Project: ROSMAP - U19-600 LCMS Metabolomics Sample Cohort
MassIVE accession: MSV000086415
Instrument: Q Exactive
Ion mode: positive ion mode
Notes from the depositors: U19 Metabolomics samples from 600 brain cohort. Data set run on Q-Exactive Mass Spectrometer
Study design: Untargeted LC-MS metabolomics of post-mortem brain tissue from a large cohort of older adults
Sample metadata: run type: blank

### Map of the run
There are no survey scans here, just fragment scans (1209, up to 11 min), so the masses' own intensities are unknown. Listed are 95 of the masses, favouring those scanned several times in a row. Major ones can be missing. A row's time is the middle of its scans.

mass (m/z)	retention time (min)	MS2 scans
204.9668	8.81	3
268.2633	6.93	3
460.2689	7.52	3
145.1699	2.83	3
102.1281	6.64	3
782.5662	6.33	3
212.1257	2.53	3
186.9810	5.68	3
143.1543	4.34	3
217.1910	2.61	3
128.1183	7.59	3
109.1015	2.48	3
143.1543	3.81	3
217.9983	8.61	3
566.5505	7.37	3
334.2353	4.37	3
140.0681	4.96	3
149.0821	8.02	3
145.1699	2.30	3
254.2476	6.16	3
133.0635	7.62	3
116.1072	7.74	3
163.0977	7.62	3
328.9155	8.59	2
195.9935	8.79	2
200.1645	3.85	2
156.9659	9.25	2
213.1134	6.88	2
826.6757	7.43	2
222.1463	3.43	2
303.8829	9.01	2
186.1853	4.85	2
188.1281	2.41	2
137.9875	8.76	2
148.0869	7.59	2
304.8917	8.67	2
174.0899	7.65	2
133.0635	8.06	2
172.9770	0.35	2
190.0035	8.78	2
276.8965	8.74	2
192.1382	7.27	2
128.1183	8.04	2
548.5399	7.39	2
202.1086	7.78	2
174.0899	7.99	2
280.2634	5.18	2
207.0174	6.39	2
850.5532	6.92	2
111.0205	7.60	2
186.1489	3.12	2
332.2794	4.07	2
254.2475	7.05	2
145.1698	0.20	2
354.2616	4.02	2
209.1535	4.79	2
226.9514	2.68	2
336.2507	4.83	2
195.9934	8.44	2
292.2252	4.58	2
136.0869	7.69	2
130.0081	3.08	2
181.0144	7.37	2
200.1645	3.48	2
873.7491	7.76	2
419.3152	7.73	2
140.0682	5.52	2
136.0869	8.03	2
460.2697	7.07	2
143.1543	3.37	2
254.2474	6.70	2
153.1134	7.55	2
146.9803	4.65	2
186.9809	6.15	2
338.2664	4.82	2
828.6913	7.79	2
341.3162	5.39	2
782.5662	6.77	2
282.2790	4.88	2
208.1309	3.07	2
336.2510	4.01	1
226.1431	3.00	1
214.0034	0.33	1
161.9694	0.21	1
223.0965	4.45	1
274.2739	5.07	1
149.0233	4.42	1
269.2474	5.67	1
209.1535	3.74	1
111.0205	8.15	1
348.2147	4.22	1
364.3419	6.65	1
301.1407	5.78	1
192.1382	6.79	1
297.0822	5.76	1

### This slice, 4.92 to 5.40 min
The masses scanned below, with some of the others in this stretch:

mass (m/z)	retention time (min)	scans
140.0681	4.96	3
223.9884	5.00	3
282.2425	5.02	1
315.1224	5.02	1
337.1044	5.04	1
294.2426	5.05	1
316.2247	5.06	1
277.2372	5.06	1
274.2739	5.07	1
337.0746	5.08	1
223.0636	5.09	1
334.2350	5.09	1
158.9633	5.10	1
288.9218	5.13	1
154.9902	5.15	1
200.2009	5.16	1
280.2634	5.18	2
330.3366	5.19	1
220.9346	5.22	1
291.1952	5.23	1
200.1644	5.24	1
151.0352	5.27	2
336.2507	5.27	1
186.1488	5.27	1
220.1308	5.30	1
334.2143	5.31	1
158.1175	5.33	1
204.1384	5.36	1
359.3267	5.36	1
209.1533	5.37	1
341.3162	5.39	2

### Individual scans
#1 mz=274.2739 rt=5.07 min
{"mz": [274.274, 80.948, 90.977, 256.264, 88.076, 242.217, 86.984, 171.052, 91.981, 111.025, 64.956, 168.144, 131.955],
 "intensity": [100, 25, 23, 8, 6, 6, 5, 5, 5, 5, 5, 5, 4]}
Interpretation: Composition C16H36NO2+; not identified further.

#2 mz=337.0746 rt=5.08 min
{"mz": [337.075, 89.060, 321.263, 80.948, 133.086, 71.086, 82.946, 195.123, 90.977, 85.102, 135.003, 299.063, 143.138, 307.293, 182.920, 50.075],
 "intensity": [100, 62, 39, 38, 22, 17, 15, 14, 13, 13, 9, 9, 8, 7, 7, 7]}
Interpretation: Fragments with one fitting formula: 133.086 C6H13O3+, 89.060 C4H9O2+, 85.102 C6H13+, 71.086 C5H11+. Possible markers: 133.086 (polyethylene glycol unit), 89.060 (polyethylene glycol unit).

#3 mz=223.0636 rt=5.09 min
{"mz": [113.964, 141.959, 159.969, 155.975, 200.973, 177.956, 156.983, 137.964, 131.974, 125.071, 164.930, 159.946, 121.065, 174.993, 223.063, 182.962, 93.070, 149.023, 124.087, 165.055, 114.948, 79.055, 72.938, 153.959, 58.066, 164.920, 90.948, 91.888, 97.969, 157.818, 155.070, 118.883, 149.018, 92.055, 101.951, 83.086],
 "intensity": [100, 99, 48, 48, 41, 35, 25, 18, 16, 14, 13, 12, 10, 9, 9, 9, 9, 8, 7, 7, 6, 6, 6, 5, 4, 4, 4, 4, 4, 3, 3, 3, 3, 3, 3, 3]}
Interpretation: Likely inorganic or metal-containing ion. Estimated probability 0.80.

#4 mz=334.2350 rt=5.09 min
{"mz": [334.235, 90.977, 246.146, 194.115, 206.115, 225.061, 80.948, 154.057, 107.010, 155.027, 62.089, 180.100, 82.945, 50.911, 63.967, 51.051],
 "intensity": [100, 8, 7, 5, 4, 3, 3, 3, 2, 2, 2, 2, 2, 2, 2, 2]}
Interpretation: Composition C18H33NNaO3+; not identified further. This ion alone may not settle the call.

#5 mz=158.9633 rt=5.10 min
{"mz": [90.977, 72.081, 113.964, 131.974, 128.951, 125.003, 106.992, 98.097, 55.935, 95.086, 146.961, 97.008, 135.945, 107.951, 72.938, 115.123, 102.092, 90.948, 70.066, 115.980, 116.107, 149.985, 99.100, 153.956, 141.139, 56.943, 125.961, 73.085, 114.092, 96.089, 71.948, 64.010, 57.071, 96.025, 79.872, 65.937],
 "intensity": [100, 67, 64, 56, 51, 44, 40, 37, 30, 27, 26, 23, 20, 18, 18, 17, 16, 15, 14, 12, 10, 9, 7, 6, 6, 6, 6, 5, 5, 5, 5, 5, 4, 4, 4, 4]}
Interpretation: Unknown.

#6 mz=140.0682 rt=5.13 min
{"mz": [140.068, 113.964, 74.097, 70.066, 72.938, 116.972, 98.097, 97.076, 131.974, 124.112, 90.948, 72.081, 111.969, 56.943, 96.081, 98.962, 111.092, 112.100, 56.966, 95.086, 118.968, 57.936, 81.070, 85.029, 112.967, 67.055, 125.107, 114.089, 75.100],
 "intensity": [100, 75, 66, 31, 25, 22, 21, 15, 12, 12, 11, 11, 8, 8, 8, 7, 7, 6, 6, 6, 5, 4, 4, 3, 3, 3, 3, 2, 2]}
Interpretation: Fragments with one fitting formula: 72.081 C4H10N+, 70.066 C4H8N+. Possible markers: 70.066 (proline immonium).

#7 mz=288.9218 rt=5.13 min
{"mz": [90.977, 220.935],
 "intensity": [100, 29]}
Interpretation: Likely inorganic or metal-containing ion. Estimated probability 0.65.

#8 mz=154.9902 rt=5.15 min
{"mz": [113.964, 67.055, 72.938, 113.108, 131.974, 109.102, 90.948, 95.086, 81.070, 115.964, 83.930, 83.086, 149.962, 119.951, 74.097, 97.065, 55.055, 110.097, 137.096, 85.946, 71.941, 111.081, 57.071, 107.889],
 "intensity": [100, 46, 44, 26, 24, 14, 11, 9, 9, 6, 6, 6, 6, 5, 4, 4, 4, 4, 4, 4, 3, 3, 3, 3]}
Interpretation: Probably not a sample metabolite as such: iron adduct ion, FeC4H7N2O+. Estimated probability 0.94.

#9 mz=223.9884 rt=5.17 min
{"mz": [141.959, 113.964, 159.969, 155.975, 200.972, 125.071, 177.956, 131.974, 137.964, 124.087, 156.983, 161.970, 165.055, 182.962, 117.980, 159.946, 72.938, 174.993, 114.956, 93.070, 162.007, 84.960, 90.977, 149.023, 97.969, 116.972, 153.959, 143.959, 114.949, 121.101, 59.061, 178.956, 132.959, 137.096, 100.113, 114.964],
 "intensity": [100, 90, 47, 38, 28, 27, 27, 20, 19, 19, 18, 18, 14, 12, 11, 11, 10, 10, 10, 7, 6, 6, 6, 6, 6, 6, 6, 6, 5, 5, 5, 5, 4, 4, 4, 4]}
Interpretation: Likely inorganic or metal-containing ion. Estimated probability 0.80.

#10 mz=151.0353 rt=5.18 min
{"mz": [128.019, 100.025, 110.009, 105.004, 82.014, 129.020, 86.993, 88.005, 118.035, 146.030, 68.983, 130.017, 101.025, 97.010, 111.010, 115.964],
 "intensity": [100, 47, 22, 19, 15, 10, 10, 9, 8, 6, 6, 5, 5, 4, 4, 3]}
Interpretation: Probably not a sample metabolite as such: magnesium adduct ion, MgC5H7N2O2+. Estimated probability 0.79.

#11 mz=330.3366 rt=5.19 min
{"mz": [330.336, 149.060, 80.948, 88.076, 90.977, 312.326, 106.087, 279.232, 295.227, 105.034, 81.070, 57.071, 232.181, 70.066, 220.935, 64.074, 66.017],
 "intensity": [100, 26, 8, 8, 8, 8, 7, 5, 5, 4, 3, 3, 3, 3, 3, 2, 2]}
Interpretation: Composition C20H44NO2+; not identified further.

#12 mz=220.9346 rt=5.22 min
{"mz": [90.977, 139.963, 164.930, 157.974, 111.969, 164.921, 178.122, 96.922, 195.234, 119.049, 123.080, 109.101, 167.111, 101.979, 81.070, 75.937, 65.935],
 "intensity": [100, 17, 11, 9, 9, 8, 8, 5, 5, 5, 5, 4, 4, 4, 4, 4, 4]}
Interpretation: Likely inorganic or metal-containing ion. Estimated probability 0.80.

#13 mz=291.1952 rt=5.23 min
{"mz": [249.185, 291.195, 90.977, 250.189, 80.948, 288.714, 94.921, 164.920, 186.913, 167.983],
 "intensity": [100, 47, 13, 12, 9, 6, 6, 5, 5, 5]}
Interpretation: Composition C18H27O3+; not identified further. A better scan would help confirm this. Estimated probability 0.91.
Peak assignments:
249.185 C16H25O2+ (C2H2O lost)
291.195 C18H27O3+ (precursor)

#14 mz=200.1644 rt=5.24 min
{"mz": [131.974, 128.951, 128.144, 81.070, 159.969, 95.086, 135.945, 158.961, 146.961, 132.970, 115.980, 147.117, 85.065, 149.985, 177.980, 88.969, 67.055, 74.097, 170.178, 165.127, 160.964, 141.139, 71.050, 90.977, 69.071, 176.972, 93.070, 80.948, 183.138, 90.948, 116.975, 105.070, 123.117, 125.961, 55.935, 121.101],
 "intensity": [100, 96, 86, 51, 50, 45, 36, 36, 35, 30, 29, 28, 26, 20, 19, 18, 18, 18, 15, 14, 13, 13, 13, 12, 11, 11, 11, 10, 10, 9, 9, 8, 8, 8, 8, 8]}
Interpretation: Best ion formula, uncertain: C11H22NO2+. A better scan would help confirm this. Some main peaks are unassigned, so the spectrum may be mixed.

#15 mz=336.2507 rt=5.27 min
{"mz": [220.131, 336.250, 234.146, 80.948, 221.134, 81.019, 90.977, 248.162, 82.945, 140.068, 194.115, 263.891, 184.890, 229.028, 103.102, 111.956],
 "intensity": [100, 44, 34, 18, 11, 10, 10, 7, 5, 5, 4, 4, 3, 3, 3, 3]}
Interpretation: C18H35NNaO3+; most likely C18H35NO3 as [M+Na]+. No structure assigned. A better scan would help confirm this. Estimated probability 0.87.
Peak assignments:
140.068 C5H11NNaO2+
194.115 C9H17NNaO2+
220.131 C11H19NNaO2+
234.146 C12H21NNaO2+
248.162 C13H23NNaO2+ (C5H12O lost)
336.250 C18H35NNaO3+ (precursor)

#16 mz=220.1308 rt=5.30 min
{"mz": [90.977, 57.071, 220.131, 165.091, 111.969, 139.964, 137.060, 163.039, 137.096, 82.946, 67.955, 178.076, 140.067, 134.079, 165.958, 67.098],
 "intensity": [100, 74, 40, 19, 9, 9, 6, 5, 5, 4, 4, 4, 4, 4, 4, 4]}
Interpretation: Likely inorganic or metal-containing ion. A better scan would help confirm this. Estimated probability 0.78.

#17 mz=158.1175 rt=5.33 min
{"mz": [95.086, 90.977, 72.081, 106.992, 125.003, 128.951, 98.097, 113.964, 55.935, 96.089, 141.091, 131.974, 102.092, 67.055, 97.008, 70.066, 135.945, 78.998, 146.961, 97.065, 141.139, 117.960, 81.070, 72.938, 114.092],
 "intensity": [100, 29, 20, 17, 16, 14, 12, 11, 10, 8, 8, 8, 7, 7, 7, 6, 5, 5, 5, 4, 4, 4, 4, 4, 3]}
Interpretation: C8H16NO2+; most likely C8H12O2 as [M+NH4]+. No structure assigned. Estimated probability 0.88.
Peak assignments:
67.055 C5H7+ (C3H9NO2 lost)
95.086 C7H11+ (CH5NO2 lost)
97.065 C6H9O+ (C2H7NO lost)
141.091 C8H13O2+ (NH3 lost)

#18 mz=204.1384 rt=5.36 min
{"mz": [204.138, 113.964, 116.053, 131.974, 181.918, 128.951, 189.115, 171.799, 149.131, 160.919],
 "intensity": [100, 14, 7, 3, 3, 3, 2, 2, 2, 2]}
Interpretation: Best ion formula, uncertain: C13H18NO+.

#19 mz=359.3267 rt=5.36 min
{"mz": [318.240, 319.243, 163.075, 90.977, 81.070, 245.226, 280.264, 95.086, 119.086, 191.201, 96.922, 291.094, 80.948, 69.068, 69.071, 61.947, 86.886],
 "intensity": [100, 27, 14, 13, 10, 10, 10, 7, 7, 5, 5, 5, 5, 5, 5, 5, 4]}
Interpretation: Fragments with one fitting formula: 119.086 C9H11+, 95.086 C7H11+, 81.070 C6H9+.

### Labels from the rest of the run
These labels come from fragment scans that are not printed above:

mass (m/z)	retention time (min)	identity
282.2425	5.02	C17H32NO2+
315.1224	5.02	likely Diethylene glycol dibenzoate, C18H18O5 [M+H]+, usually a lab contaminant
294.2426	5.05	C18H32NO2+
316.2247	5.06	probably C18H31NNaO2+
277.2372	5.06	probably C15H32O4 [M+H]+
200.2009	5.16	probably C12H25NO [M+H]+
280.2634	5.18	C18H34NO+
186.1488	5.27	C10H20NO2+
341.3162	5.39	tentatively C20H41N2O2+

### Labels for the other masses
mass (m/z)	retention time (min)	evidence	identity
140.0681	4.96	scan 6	unknown
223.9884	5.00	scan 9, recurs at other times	probably an inorganic or metal-containing ion (perhaps background, or a peak's tail)
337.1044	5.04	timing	probably [M+Na]+ of the molecule that gives 315.1224 (likely Diethylene glycol dibenzoate), usually a lab contaminant
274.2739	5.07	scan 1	probably C16H36NO2+
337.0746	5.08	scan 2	unknown
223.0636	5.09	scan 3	probably an inorganic or metal-containing ion
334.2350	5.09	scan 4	probably C18H33NNaO3+
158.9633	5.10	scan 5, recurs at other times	unknown (perhaps background, or a peak's tail)
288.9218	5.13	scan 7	probably an inorganic or metal-containing ion
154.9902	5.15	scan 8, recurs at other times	probably an iron adduct ion (perhaps background, or a peak's tail)
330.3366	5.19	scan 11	probably C20H44NO2+
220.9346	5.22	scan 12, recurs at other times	probably an inorganic or metal-containing ion (perhaps background, or a peak's tail)
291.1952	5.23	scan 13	probably C18H27O3+
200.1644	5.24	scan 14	tentatively C11H22NO2+ (the spectrum may be mixed)
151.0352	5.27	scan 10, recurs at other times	probably a magnesium adduct ion (perhaps background, or a peak's tail)
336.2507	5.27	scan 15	probably C18H35NO3 [M+Na]+
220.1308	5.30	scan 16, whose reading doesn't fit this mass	unknown
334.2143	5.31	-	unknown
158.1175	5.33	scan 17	probably C8H12O2 [M+NH4]+
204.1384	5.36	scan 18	tentatively C13H18NO+
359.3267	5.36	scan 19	unknown
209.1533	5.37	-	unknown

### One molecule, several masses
- At 5.02 min, 2 masses probably come from one molecule, likely Diethylene glycol dibenzoate (C18H18O5), usually a lab contaminant: 315.1224 [M+H]+ and 337.1044 [M+Na]+.